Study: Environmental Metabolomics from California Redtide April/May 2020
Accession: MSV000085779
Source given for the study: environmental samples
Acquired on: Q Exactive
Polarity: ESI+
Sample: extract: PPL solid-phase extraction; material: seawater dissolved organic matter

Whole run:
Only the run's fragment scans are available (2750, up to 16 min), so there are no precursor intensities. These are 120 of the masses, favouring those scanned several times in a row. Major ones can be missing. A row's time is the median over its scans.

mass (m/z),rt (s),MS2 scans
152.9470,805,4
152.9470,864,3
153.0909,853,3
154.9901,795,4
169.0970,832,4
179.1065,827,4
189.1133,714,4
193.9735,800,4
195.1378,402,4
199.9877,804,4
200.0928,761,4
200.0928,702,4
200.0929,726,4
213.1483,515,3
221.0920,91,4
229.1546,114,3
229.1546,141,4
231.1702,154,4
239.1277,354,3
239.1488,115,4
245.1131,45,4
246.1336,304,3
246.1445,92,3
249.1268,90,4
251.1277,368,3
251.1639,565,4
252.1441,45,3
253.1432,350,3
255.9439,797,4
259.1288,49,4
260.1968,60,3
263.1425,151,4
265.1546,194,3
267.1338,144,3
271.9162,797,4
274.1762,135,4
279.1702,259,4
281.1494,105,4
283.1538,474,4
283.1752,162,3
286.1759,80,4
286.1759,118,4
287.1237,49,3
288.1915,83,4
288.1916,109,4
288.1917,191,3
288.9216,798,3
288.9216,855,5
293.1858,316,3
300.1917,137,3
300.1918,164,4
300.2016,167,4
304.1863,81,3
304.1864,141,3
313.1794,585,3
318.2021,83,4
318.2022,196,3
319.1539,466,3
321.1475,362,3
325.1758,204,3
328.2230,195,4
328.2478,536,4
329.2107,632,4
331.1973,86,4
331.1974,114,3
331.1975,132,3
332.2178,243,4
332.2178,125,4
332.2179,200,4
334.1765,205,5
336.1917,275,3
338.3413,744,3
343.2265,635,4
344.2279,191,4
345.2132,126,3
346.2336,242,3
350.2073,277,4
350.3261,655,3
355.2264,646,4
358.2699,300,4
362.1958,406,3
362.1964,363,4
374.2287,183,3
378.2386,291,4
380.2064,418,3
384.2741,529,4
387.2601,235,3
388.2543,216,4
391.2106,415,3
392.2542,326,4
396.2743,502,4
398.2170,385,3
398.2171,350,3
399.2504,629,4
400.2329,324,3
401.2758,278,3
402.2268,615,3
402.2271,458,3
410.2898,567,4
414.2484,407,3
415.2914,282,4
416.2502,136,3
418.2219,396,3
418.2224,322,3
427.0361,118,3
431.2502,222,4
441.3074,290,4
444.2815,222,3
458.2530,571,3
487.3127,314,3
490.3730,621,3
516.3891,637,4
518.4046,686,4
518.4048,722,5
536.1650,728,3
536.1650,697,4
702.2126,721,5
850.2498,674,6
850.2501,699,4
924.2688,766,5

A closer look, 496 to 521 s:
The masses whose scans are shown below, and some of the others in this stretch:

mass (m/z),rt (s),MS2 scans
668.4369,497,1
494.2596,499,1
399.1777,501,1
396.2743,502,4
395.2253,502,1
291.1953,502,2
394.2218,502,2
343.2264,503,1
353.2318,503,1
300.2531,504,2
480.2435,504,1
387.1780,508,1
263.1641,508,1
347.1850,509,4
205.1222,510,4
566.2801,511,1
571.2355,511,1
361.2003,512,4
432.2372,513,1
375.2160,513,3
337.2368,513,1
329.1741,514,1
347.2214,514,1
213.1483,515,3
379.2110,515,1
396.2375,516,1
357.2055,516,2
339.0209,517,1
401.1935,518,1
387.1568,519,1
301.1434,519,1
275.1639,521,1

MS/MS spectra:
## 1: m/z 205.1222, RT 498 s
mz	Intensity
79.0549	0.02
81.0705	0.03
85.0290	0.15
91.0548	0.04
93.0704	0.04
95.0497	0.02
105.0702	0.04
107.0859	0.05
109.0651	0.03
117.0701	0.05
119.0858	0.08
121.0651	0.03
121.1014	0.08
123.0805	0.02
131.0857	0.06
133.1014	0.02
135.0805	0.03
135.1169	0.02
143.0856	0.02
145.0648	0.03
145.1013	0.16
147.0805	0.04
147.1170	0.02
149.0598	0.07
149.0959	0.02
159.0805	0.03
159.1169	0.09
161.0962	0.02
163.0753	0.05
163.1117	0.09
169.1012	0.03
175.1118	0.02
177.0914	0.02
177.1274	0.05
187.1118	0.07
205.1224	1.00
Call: Ion formula C13H17O2+; adduct and structure open.
Peak assignments:
- 79.0549 C6H7+
- 81.0705 C6H9+
- 85.0290 C4H5O2+
- 91.0548 C7H7+
- 93.0704 C7H9+
- 95.0497 C6H7O+
- 105.0702 C8H9+
- 107.0859 C8H11+ (C5H6O2 lost)
- 109.0651 C7H9O+ (C6H8O lost)
- 117.0701 C9H9+ (C4H8O2 lost)
- 119.0858 C9H11+ (C4H6O2 lost)
- 121.0651 C8H9O+ (C5H8O lost)
- 123.0805 C8H11O+ (C5H6O lost)
- 131.0857 C10H11+ (C3H6O2 lost)
- 135.0805 C9H11O+ (C4H6O lost)
- 135.1169 C10H15+ (C3H2O2 lost)
- 143.0856 C11H11+ (C2H6O2 lost)
- 145.0648 C10H9O+ (C3H8O lost)
- 145.1013 C11H13+ (C2H4O2 lost)
- 147.0805 C10H11O+ (C3H6O lost)
- 147.1170 C11H15+ (C2H2O2 lost)
- 149.0598 C9H9O2+ (C4H8 lost)
- 149.0959 C10H13O+ (C3H4O lost)
- 159.0805 C11H11O+ (C2H6O lost)
- 159.1169 C12H15+ (CH2O2 lost)
- 161.0962 C11H13O+ (C2H4O lost)
- 163.0753 C10H11O2+ (C3H6 lost)
- 163.1117 C11H15O+ (C2H2O lost)
- 169.1012 C13H13+ (2 H2O lost)
- 175.1118 C12H15O+ (CH2O lost)
- 177.0914 C11H13O2+ (C2H4 lost)
- 177.1274 C12H17O+ (CO lost)
- 187.1118 C13H15O+ (H2O lost)
- 205.1224 C13H17O2+ (precursor)

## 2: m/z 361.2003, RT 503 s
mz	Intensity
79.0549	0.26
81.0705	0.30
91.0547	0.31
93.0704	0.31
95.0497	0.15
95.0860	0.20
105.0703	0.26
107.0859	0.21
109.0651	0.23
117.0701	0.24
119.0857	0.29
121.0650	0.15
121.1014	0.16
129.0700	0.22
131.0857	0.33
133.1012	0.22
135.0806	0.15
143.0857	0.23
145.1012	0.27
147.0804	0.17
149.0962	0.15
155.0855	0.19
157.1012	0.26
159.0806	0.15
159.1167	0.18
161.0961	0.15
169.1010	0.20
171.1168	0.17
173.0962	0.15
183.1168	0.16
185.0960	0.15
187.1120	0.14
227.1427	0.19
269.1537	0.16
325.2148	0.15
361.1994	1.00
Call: Ion formula C21H29O5+; adduct and structure open.
Peak assignments:
- 79.0549 C6H7+
- 81.0705 C6H9+
- 91.0547 C7H7+
- 93.0704 C7H9+
- 95.0497 C6H7O+
- 95.0860 C7H11+
- 105.0703 C8H9+
- 107.0859 C8H11+
- 109.0651 C7H9O+
- 117.0701 C9H9+
- 119.0857 C9H11+
- 121.0650 C8H9O+
- 129.0700 C10H9+
- 131.0857 C10H11+
- 135.0806 C9H11O+
- 143.0857 C11H11+
- 145.1012 C11H13+
- 147.0804 C10H11O+
- 149.0962 C10H13O+
- 155.0855 C12H11+
- 157.1012 C12H13+
- 159.0806 C11H11O+
- 159.1167 C12H15+
- 161.0961 C11H13O+
- 169.1010 C13H13+
- 171.1168 C13H15+
- 173.0962 C12H13O+
- 183.1168 C14H15+
- 185.0960 C13H13O+
- 187.1120 C13H15O+
- 227.1427 C16H19O+
- 269.1537 C18H21O2+ (C3H8O3 lost)
- 361.1994 C21H29O5+ (precursor)

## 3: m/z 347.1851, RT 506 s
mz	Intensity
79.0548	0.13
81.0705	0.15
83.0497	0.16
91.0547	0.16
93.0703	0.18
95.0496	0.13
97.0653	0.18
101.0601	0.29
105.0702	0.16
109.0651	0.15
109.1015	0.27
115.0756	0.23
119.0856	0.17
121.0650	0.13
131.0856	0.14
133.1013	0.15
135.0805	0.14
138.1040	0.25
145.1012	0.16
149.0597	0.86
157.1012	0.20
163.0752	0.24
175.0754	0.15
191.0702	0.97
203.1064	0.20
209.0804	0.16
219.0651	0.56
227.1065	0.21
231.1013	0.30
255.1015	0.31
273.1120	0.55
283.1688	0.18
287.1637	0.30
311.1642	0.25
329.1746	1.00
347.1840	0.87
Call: Ion formula C20H27O5+; adduct and structure open.
Peak assignments:
- 79.0548 C6H7+
- 81.0705 C6H9+
- 83.0497 C5H7O+
- 91.0547 C7H7+
- 93.0703 C7H9+
- 95.0496 C6H7O+
- 97.0653 C6H9O+
- 101.0601 C5H9O2+
- 105.0702 C8H9+
- 109.0651 C7H9O+
- 109.1015 C8H13+
- 115.0756 C6H11O2+
- 119.0856 C9H11+
- 121.0650 C8H9O+
- 131.0856 C10H11+
- 135.0805 C9H11O+
- 145.1012 C11H13+
- 149.0597 C9H9O2+
- 157.1012 C12H13+
- 163.0752 C10H11O2+
- 175.0754 C11H11O2+
- 191.0702 C11H11O3+
- 203.1064 C13H15O2+
- 209.0804 C11H13O4+
- 219.0651 C12H11O4+
- 227.1065 C15H15O2+
- 231.1013 C14H15O3+
- 273.1120 C16H17O4+ (C4H10O lost)
- 283.1688 C19H23O2+ (CH2O2 + H2O lost)
- 287.1637 C18H23O3+ (C2H4O2 lost)
- 311.1642 C20H23O3+ (2 H2O lost)
- 329.1746 C20H25O4+ (H2O lost)
- 347.1840 C20H27O5+ (precursor)

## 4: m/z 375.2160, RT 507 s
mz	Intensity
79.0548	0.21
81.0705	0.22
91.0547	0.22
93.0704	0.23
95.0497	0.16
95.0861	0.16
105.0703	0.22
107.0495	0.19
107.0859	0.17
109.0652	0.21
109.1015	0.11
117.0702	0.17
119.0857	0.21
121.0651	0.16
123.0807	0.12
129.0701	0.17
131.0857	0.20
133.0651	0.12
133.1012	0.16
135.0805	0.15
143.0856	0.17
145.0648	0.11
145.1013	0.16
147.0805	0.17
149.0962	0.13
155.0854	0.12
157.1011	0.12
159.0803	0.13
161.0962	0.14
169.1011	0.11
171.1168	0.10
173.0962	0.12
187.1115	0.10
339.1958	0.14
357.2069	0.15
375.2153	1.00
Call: Ion formula C22H31O5+; adduct and structure open.
Peak assignments:
- 79.0548 C6H7+
- 81.0705 C6H9+
- 91.0547 C7H7+
- 93.0704 C7H9+
- 95.0497 C6H7O+
- 95.0861 C7H11+
- 105.0703 C8H9+
- 107.0495 C7H7O+
- 107.0859 C8H11+
- 109.0652 C7H9O+
- 109.1015 C8H13+
- 117.0702 C9H9+
- 119.0857 C9H11+
- 121.0651 C8H9O+
- 123.0807 C8H11O+
- 129.0701 C10H9+
- 131.0857 C10H11+
- 133.0651 C9H9O+
- 135.0805 C9H11O+
- 143.0856 C11H11+
- 145.0648 C10H9O+
- 145.1013 C11H13+
- 147.0805 C10H11O+
- 149.0962 C10H13O+
- 155.0854 C12H11+
- 157.1011 C12H13+
- 159.0803 C11H11O+
- 161.0962 C11H13O+
- 169.1011 C13H13+
- 171.1168 C13H15+
- 173.0962 C12H13O+
- 187.1115 C13H15O+
- 339.1958 C22H27O3+ (2 H2O lost)
- 357.2069 C22H29O4+ (H2O lost)
- 375.2153 C22H31O5+ (precursor)

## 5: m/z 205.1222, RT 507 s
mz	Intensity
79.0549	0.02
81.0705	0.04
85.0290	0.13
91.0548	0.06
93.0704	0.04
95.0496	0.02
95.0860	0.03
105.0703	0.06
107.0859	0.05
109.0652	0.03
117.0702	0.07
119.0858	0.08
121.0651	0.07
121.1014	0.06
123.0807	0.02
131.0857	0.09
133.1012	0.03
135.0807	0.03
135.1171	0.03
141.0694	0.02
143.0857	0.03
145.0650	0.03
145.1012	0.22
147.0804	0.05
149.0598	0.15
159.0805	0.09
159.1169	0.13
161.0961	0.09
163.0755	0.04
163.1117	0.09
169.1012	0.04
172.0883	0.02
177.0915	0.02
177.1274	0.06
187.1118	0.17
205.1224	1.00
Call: Ion formula C13H17O2+; adduct and structure open.
Peak assignments:
- 79.0549 C6H7+
- 81.0705 C6H9+
- 85.0290 C4H5O2+
- 91.0548 C7H7+
- 93.0704 C7H9+
- 95.0496 C6H7O+
- 95.0860 C7H11+
- 105.0703 C8H9+
- 107.0859 C8H11+ (C5H6O2 lost)
- 109.0652 C7H9O+ (C6H8O lost)
- 117.0702 C9H9+ (C4H8O2 lost)
- 119.0858 C9H11+ (C4H6O2 lost)
- 121.0651 C8H9O+ (C5H8O lost)
- 123.0807 C8H11O+ (C5H6O lost)
- 131.0857 C10H11+ (C3H6O2 lost)
- 135.0807 C9H11O+ (C4H6O lost)
- 135.1171 C10H15+ (C3H2O2 lost)
- 141.0694 C11H9+
- 143.0857 C11H11+ (C2H6O2 lost)
- 145.0650 C10H9O+ (C3H8O lost)
- 145.1012 C11H13+ (C2H4O2 lost)
- 147.0804 C10H11O+ (C3H6O lost)
- 149.0598 C9H9O2+ (C4H8 lost)
- 159.0805 C11H11O+ (C2H6O lost)
- 159.1169 C12H15+ (CH2O2 lost)
- 161.0961 C11H13O+ (C2H4O lost)
- 163.0755 C10H11O2+ (C3H6 lost)
- 163.1117 C11H15O+ (C2H2O lost)
- 169.1012 C13H13+ (2 H2O lost)
- 172.0883 C12H12O+•
- 177.0915 C11H13O2+ (C2H4 lost)
- 177.1274 C12H17O+ (CO lost)
- 187.1118 C13H15O+ (H2O lost)
- 205.1224 C13H17O2+ (precursor)

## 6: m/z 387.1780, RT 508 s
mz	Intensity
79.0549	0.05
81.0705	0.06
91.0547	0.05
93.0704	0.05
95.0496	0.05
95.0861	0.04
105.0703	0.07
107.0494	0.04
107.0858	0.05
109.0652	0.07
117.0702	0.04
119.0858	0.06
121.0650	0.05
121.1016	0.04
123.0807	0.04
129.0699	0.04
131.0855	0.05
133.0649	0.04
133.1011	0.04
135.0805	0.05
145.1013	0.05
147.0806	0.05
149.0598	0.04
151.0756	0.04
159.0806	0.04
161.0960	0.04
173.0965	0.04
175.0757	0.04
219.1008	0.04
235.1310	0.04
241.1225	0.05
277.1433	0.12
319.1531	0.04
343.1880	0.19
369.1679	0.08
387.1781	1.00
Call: C20H28NaO6+; most likely C20H28O6 as [M+Na]+. No structure assigned.
Peak assignments:
- 79.0549 C6H7+
- 81.0705 C6H9+
- 91.0547 C7H7+
- 93.0704 C7H9+
- 95.0496 C6H7O+
- 95.0861 C7H11+
- 105.0703 C8H9+
- 107.0494 C7H7O+
- 107.0858 C8H11+
- 109.0652 C7H9O+
- 117.0702 C9H9+
- 119.0858 C9H11+
- 121.0650 C8H9O+
- 123.0807 C8H11O+
- 129.0699 C10H9+
- 131.0855 C10H11+
- 133.0649 C9H9O+
- 135.0805 C9H11O+
- 145.1013 C11H13+
- 147.0806 C10H11O+
- 149.0598 C9H9O2+
- 151.0756 C9H11O2+
- 159.0806 C11H11O+
- 161.0960 C11H13O+
- 173.0965 C12H13O+
- 175.0757 C11H11O2+
- 235.1310 C12H20NaO3+
- 241.1225 C16H17O2+
- 277.1433 C16H21O4+
- 343.1880 C19H28NaO4+ (CO2 lost)
- 369.1679 C20H26NaO5+ (H2O lost)
- 387.1781 C20H28NaO6+ (precursor)

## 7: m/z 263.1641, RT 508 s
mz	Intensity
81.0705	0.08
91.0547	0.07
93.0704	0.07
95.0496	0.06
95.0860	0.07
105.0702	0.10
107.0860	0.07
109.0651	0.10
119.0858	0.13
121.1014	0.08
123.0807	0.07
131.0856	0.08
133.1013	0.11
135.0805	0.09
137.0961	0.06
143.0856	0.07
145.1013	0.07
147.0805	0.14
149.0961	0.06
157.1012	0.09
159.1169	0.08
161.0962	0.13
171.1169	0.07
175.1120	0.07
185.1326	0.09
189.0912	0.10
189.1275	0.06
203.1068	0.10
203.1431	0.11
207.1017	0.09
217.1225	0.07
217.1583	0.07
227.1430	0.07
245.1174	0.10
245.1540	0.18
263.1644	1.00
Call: Ion formula C16H23O3+; adduct and structure open.
Peak assignments:
- 81.0705 C6H9+
- 91.0547 C7H7+
- 93.0704 C7H9+
- 95.0496 C6H7O+
- 95.0860 C7H11+
- 105.0702 C8H9+
- 107.0860 C8H11+
- 109.0651 C7H9O+
- 119.0858 C9H11+
- 123.0807 C8H11O+
- 131.0856 C10H11+
- 135.0805 C9H11O+
- 137.0961 C9H13O+
- 143.0856 C11H11+
- 145.1013 C11H13+
- 147.0805 C10H11O+
- 149.0961 C10H13O+
- 157.1012 C12H13+
- 159.1169 C12H15+
- 161.0962 C11H13O+
- 171.1169 C13H15+ (C3H8O3 lost)
- 175.1120 C12H15O+ (C4H8O2 lost)
- 185.1326 C14H17+ (C2H6O3 lost)
- 189.0912 C12H13O2+ (C4H10O lost)
- 189.1275 C13H17O+ (C3H6O2 lost)
- 203.1068 C13H15O2+ (C3H8O lost)
- 203.1431 C14H19O+ (C2H4O2 lost)
- 207.1017 C12H15O3+ (C4H8 lost)
- 217.1225 C14H17O2+ (C2H6O lost)
- 217.1583 C15H21O+ (CH2O2 lost)
- 227.1430 C16H19O+ (2 H2O lost)
- 245.1540 C16H21O2+ (H2O lost)
- 263.1644 C16H23O3+ (precursor)

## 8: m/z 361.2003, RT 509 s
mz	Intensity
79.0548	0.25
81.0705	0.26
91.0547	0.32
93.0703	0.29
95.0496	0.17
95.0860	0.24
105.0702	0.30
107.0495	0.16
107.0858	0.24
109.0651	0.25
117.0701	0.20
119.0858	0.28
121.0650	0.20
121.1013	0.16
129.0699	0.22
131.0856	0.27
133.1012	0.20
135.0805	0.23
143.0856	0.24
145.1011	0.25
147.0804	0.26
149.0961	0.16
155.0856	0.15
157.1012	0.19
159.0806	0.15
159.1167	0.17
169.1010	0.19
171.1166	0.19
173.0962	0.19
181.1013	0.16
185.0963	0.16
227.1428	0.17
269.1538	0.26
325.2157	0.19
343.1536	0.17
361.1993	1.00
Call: Ion formula C21H29O5+; adduct and structure open.
Peak assignments:
- 79.0548 C6H7+
- 81.0705 C6H9+
- 91.0547 C7H7+
- 93.0703 C7H9+
- 95.0496 C6H7O+
- 95.0860 C7H11+
- 105.0702 C8H9+
- 107.0495 C7H7O+
- 107.0858 C8H11+
- 109.0651 C7H9O+
- 117.0701 C9H9+
- 119.0858 C9H11+
- 121.0650 C8H9O+
- 129.0699 C10H9+
- 131.0856 C10H11+
- 135.0805 C9H11O+
- 143.0856 C11H11+
- 145.1011 C11H13+
- 147.0804 C10H11O+
- 149.0961 C10H13O+
- 155.0856 C12H11+
- 157.1012 C12H13+
- 159.0806 C11H11O+
- 159.1167 C12H15+
- 169.1010 C13H13+
- 171.1166 C13H15+
- 173.0962 C12H13O+
- 181.1013 C14H13+
- 185.0963 C13H13O+
- 227.1428 C16H19O+
- 269.1538 C18H21O2+ (C3H8O3 lost)
- 361.1993 C21H29O5+ (precursor)

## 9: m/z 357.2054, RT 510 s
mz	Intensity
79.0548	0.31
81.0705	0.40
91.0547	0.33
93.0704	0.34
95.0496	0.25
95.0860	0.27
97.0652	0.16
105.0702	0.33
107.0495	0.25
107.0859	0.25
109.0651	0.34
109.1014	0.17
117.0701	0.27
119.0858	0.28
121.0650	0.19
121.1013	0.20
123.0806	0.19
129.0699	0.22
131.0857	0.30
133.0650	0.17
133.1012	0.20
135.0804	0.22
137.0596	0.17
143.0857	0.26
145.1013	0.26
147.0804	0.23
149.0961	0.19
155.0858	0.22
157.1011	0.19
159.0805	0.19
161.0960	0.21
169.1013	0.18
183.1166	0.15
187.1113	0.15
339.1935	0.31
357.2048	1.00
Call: Ion formula C22H29O4+; adduct and structure open.
Peak assignments:
- 79.0548 C6H7+
- 81.0705 C6H9+
- 91.0547 C7H7+
- 93.0704 C7H9+
- 95.0496 C6H7O+
- 95.0860 C7H11+
- 97.0652 C6H9O+
- 105.0702 C8H9+
- 107.0495 C7H7O+
- 107.0859 C8H11+
- 109.0651 C7H9O+
- 109.1014 C8H13+
- 117.0701 C9H9+
- 119.0858 C9H11+
- 121.0650 C8H9O+
- 123.0806 C8H11O+
- 129.0699 C10H9+
- 131.0857 C10H11+
- 133.0650 C9H9O+
- 135.0804 C9H11O+
- 137.0596 C8H9O2+
- 143.0857 C11H11+
- 145.1013 C11H13+
- 147.0804 C10H11O+
- 149.0961 C10H13O+
- 155.0858 C12H11+
- 157.1011 C12H13+
- 159.0805 C11H11O+
- 161.0960 C11H13O+
- 169.1013 C13H13+
- 183.1166 C14H15+
- 187.1113 C13H15O+
- 357.2048 C22H29O4+ (precursor)

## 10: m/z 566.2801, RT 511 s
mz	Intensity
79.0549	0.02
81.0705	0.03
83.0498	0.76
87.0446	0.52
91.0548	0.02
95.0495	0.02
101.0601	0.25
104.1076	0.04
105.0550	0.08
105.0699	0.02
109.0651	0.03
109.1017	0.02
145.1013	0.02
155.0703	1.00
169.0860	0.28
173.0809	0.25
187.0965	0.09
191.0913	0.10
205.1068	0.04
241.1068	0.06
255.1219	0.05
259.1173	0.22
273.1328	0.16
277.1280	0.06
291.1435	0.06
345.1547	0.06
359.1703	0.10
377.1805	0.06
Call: C25H44NO13+; most likely C25H40O13 as [M+NH4]+. No structure assigned. Likely class: Carboxylic acids and derivatives.
Peak assignments:
- 83.0498 C5H7O+
- 87.0446 C4H7O2+
- 101.0601 C5H9O2+
- 105.0550 C4H9O3+
- 155.0703 C8H11O3+
- 169.0860 C9H13O3+
- 173.0809 C8H13O4+
- 187.0965 C9H15O4+
- 191.0913 C8H15O5+
- 241.1068 C12H17O5+
- 259.1173 C12H19O6+
- 273.1328 C13H21O6+
- 277.1280 C12H21O7+
- 291.1435 C13H23O7+
- 345.1547 C16H25O8+
- 359.1703 C17H27O8+
- 377.1805 C17H29O9+

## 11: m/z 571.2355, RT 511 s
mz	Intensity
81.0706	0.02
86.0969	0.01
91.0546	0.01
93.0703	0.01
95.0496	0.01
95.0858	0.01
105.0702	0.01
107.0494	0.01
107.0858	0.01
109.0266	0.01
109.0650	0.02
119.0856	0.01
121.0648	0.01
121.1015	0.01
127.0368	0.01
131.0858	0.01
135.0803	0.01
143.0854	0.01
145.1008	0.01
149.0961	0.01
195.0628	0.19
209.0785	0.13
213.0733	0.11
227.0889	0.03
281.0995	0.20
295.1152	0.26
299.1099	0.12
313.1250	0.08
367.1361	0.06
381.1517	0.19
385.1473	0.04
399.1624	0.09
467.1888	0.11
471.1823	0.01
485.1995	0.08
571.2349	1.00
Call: Comes out with scan 10, and together they fit one molecule, C25H40O13, as [M+NH4]+ there and [M+Na]+ here. That would make the ion C25H40NaO13+.
Peak assignments:
- 81.0706 C6H9+
- 91.0546 C7H7+
- 93.0703 C7H9+
- 95.0496 C6H7O+
- 95.0858 C7H11+
- 105.0702 C8H9+
- 107.0858 C8H11+
- 109.0650 C7H9O+
- 119.0856 C9H11+
- 127.0368 C4H8NaO3+
- 131.0858 C10H11+
- 143.0854 C11H11+
- 145.1008 C11H13+
- 195.0628 C8H12NaO4+
- 209.0785 C9H14NaO4+
- 213.0733 C8H14NaO5+
- 227.0889 C9H16NaO5+
- 281.0995 C12H18NaO6+
- 295.1152 C13H20NaO6+
- 299.1099 C12H20NaO7+
- 367.1361 C16H24NaO8+
- 381.1517 C17H26NaO8+
- 385.1473 C16H26NaO9+
- 399.1624 C17H28NaO9+
- 467.1888 C21H32NaO10+
- 485.1995 C21H34NaO11+ (C4H6O2 lost)
- 571.2349 C25H40NaO13+ (precursor)
Possible structures for C25H40O13 [M+Na]+ (probability):
- 0.08 COC(=O)CC(C)OC(=O)CC(C)OC(=O)CC(C)OC(=O)CC(C)OC(=O)CC(C)OC(=O)CC(C)O (in silico)
- 0.05 CCC(O)C(=O)OC(CC)C(=O)OC(CC)C(=O)OC(CC)C(=O)OC(CC)C(=O)OC(CC)C(=O)OC
- 0.87 none of these

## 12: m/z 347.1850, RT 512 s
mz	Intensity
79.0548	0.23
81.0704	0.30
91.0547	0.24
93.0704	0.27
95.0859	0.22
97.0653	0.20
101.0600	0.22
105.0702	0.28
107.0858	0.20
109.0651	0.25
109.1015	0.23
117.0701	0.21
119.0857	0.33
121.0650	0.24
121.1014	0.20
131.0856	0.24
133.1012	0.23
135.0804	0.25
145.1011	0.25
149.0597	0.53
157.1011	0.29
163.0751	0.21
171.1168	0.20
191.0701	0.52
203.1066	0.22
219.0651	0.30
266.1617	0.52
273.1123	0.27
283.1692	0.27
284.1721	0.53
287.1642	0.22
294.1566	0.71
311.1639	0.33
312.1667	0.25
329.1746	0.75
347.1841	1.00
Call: Ion formula C20H27O5+; adduct and structure open.
Peak assignments:
- 79.0548 C6H7+
- 81.0704 C6H9+
- 91.0547 C7H7+
- 93.0704 C7H9+
- 95.0859 C7H11+
- 97.0653 C6H9O+
- 101.0600 C5H9O2+
- 105.0702 C8H9+
- 107.0858 C8H11+
- 109.0651 C7H9O+
- 109.1015 C8H13+
- 117.0701 C9H9+
- 119.0857 C9H11+
- 121.0650 C8H9O+
- 131.0856 C10H11+
- 135.0804 C9H11O+
- 145.1011 C11H13+
- 149.0597 C9H9O2+
- 157.1011 C12H13+
- 163.0751 C10H11O2+
- 171.1168 C13H15+
- 191.0701 C11H11O3+
- 203.1066 C13H15O2+
- 219.0651 C12H11O4+
- 273.1123 C16H17O4+ (C4H10O lost)
- 283.1692 C19H23O2+ (CH2O2 + H2O lost)
- 287.1642 C18H23O3+ (C2H4O2 lost)
- 311.1639 C20H23O3+ (2 H2O lost)
- 329.1746 C20H25O4+ (H2O lost)
- 347.1841 C20H27O5+ (precursor)

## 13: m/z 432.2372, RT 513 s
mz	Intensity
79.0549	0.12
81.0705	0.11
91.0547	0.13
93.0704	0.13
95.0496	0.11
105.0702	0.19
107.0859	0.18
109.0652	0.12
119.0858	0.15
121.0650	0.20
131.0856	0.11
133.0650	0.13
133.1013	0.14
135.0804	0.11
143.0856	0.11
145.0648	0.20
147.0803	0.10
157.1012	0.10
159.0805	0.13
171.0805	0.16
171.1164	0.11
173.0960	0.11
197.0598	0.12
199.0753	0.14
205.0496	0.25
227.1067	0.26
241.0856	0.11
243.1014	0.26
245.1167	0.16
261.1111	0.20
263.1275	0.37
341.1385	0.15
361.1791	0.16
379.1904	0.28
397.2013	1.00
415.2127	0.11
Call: C24H34NO6+; most likely C24H30O6 as [M+NH4]+. No structure assigned.
Peak assignments:
- 79.0549 C6H7+
- 81.0705 C6H9+
- 91.0547 C7H7+
- 93.0704 C7H9+
- 95.0496 C6H7O+
- 105.0702 C8H9+
- 107.0859 C8H11+
- 109.0652 C7H9O+
- 119.0858 C9H11+
- 121.0650 C8H9O+
- 131.0856 C10H11+
- 133.0650 C9H9O+
- 135.0804 C9H11O+
- 143.0856 C11H11+
- 145.0648 C10H9O+
- 147.0803 C10H11O+
- 157.1012 C12H13+
- 159.0805 C11H11O+
- 171.0805 C12H11O+
- 171.1164 C13H15+
- 173.0960 C12H13O+
- 197.0598 C13H9O2+
- 199.0753 C13H11O2+
- 205.0496 C11H9O4+
- 227.1067 C15H15O2+
- 241.0856 C15H13O3+
- 243.1014 C15H15O3+
- 245.1167 C15H17O3+
- 263.1275 C15H19O4+
- 361.1791 C24H25O3+
- 379.1904 C24H27O4+ (2 H2O + NH3 lost)
- 397.2013 C24H29O5+ (H2O + NH3 lost)
- 415.2127 C24H31O6+ (NH3 lost)

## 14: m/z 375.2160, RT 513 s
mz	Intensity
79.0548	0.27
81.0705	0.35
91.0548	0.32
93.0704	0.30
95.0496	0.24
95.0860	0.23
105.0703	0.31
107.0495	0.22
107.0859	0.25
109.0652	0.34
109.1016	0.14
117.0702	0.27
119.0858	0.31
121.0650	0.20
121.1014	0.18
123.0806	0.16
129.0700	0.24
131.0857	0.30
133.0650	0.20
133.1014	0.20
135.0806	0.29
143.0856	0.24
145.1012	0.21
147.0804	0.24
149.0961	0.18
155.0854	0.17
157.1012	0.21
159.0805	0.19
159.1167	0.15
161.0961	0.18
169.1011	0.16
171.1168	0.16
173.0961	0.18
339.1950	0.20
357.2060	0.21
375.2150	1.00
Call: Ion formula C22H31O5+; adduct and structure open.
Peak assignments:
- 79.0548 C6H7+
- 81.0705 C6H9+
- 91.0548 C7H7+
- 93.0704 C7H9+
- 95.0496 C6H7O+
- 95.0860 C7H11+
- 105.0703 C8H9+
- 107.0495 C7H7O+
- 107.0859 C8H11+
- 109.0652 C7H9O+
- 109.1016 C8H13+
- 117.0702 C9H9+
- 119.0858 C9H11+
- 121.0650 C8H9O+
- 123.0806 C8H11O+
- 129.0700 C10H9+
- 131.0857 C10H11+
- 133.0650 C9H9O+
- 135.0806 C9H11O+
- 143.0856 C11H11+
- 145.1012 C11H13+
- 147.0804 C10H11O+
- 149.0961 C10H13O+
- 155.0854 C12H11+
- 157.1012 C12H13+
- 159.0805 C11H11O+
- 159.1167 C12H15+
- 161.0961 C11H13O+
- 169.1011 C13H13+
- 171.1168 C13H15+
- 173.0961 C12H13O+
- 339.1950 C22H27O3+ (2 H2O lost)
- 357.2060 C22H29O4+ (H2O lost)
- 375.2150 C22H31O5+ (precursor)

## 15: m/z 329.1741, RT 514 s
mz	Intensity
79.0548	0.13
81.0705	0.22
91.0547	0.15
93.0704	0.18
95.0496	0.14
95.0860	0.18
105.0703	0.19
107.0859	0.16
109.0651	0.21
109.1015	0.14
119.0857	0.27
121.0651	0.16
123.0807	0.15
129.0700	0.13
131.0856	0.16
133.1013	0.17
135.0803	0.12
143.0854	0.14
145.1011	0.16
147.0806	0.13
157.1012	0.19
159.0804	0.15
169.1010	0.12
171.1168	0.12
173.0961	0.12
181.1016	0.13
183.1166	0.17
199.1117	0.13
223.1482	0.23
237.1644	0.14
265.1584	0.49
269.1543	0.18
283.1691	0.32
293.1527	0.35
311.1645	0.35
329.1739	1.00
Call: Ion formula C20H25O4+; adduct and structure open.
Peak assignments:
- 79.0548 C6H7+
- 81.0705 C6H9+
- 91.0547 C7H7+
- 93.0704 C7H9+
- 95.0496 C6H7O+
- 95.0860 C7H11+
- 105.0703 C8H9+
- 107.0859 C8H11+
- 109.0651 C7H9O+
- 109.1015 C8H13+
- 119.0857 C9H11+
- 121.0651 C8H9O+
- 123.0807 C8H11O+
- 129.0700 C10H9+
- 131.0856 C10H11+
- 135.0803 C9H11O+
- 143.0854 C11H11+
- 145.1011 C11H13+
- 147.0806 C10H11O+
- 157.1012 C12H13+
- 159.0804 C11H11O+
- 169.1010 C13H13+
- 171.1168 C13H15+
- 173.0961 C12H13O+
- 181.1016 C14H13+
- 183.1166 C14H15+
- 199.1117 C14H15O+
- 223.1482 C17H19+
- 237.1644 C18H21+ (C2H4O4 lost)
- 265.1584 C19H21O+ (CH2O2 + H2O lost)
- 269.1543 C18H21O2+ (C2H4O2 lost)
- 283.1691 C19H23O2+ (CH2O2 lost)
- 311.1645 C20H23O3+ (H2O lost)
- 329.1739 C20H25O4+ (precursor)
Possible structures for C20H24O4 [M+H]+ (probability):
- 0.10 Crocetin, CC(C=CC=C(C)C(=O)O)=CC=CC=C(C)C=CC=C(C)C(=O)O
- 0.90 none of these

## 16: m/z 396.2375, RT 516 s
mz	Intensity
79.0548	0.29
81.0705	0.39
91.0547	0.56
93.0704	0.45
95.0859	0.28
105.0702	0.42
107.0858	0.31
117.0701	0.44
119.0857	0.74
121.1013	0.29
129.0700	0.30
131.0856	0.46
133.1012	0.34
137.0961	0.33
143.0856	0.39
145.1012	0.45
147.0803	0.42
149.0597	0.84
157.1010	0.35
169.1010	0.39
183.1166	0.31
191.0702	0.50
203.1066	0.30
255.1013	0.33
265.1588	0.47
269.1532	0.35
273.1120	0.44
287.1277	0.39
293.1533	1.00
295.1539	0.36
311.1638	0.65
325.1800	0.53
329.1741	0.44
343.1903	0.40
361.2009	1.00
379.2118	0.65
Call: C21H34NO6+; most likely C21H30O6 as [M+NH4]+. No structure assigned.
Peak assignments:
- 79.0548 C6H7+
- 81.0705 C6H9+
- 91.0547 C7H7+
- 93.0704 C7H9+
- 95.0859 C7H11+
- 105.0702 C8H9+
- 107.0858 C8H11+
- 117.0701 C9H9+
- 119.0857 C9H11+
- 129.0700 C10H9+
- 131.0856 C10H11+
- 137.0961 C9H13O+
- 143.0856 C11H11+
- 145.1012 C11H13+
- 147.0803 C10H11O+
- 149.0597 C9H9O2+
- 157.1010 C12H13+
- 169.1010 C13H13+
- 183.1166 C14H15+
- 191.0702 C11H11O3+
- 203.1066 C13H15O2+
- 265.1588 C19H21O+
- 269.1532 C18H21O2+
- 293.1533 C20H21O2+
- 295.1539 C16H23O5+
- 311.1638 C20H23O3+
- 325.1800 C21H25O3+
- 329.1741 C20H25O4+
- 343.1903 C21H27O4+ (2 H2O + NH3 lost)
- 361.2009 C21H29O5+ (H2O + NH3 lost)
- 379.2118 C21H31O6+ (NH3 lost)

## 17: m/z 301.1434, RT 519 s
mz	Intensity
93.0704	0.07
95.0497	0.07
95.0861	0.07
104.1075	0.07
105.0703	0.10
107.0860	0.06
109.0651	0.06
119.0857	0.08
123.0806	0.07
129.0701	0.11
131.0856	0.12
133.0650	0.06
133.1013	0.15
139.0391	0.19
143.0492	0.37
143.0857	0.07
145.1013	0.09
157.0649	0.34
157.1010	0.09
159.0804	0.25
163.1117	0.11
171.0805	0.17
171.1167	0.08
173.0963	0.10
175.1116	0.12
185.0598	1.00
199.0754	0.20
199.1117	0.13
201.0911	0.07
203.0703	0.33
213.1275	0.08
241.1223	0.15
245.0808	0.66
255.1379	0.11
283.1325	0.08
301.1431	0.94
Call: Ion formula C18H21O4+; adduct and structure open.
Peak assignments:
- 93.0704 C7H9+
- 95.0497 C6H7O+
- 95.0861 C7H11+
- 105.0703 C8H9+
- 107.0860 C8H11+
- 109.0651 C7H9O+
- 119.0857 C9H11+
- 123.0806 C8H11O+
- 129.0701 C10H9+
- 131.0856 C10H11+
- 133.0650 C9H9O+
- 139.0391 C7H7O3+
- 143.0492 C10H7O+
- 143.0857 C11H11+
- 145.1013 C11H13+
- 157.0649 C11H9O+
- 157.1010 C12H13+
- 159.0804 C11H11O+
- 163.1117 C11H15O+
- 171.0805 C12H11O+
- 171.1167 C13H15+
- 173.0963 C12H13O+
- 175.1116 C12H15O+
- 185.0598 C12H9O2+
- 199.0754 C13H11O2+
- 199.1117 C14H15O+
- 201.0911 C13H13O2+
- 203.0703 C12H11O3+ (C6H10O lost)
- 213.1275 C15H17O+ (C3H4O3 lost)
- 241.1223 C16H17O2+ (C2H4O2 lost)
- 245.0808 C14H13O4+ (C4H8 lost)
- 255.1379 C17H19O2+ (CH2O2 lost)
- 283.1325 C18H19O3+ (H2O lost)
- 301.1431 C18H21O4+ (precursor)

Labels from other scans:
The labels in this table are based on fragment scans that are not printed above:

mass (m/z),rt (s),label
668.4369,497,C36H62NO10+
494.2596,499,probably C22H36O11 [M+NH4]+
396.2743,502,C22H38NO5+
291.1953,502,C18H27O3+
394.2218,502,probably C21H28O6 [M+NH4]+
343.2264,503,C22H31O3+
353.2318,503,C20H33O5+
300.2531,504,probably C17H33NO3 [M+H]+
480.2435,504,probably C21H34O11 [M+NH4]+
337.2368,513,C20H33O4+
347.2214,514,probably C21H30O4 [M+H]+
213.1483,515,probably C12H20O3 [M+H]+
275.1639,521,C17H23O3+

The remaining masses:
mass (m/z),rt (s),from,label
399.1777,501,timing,probably [M+Na]+ of the molecule that gives 394.2218 (C21H28O6)
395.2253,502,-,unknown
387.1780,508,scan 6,probably C20H28O6 [M+Na]+
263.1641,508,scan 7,C16H23O3+
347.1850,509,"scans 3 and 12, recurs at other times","C20H27O5+ (perhaps background, or a peak's tail)"
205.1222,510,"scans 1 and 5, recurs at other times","C13H17O2+ (perhaps background, or a peak's tail)"
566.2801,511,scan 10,probably C25H40O13 [M+NH4]+
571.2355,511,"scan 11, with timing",probably [M+Na]+ of the molecule that gives 566.2801 (C25H40O13)
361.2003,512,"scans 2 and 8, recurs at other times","C21H29O5+ (perhaps background, or a peak's tail)"
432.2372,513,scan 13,probably C24H30O6 [M+NH4]+
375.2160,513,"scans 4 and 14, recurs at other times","C22H31O5+ (perhaps background, or a peak's tail)"
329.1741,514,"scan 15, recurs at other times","C20H25O4+ (perhaps background, or a peak's tail)"
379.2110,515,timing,probably [M+H]+ of the molecule that gives 396.2375 (C21H30O6)
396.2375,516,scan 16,probably C21H30O6 [M+NH4]+
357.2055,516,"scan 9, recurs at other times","C22H29O4+ (perhaps background, or a peak's tail)"
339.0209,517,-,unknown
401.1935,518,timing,probably [M+Na]+ of the molecule that gives 396.2375 (C21H30O6)
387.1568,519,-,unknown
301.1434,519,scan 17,C18H21O4+

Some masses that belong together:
- At 502 s, 2 masses probably come from one molecule, C21H28O6: 394.2218 [M+NH4]+ and 399.1777 [M+Na]+.
- At 511 s, 2 masses probably come from one molecule, C25H40O13: 566.2801 [M+NH4]+ and 571.2355 [M+Na]+.
- At 516 s, 3 masses probably come from one molecule, C21H30O6: 396.2375 [M+NH4]+, 379.2110 [M+H]+ and 401.1935 [M+Na]+.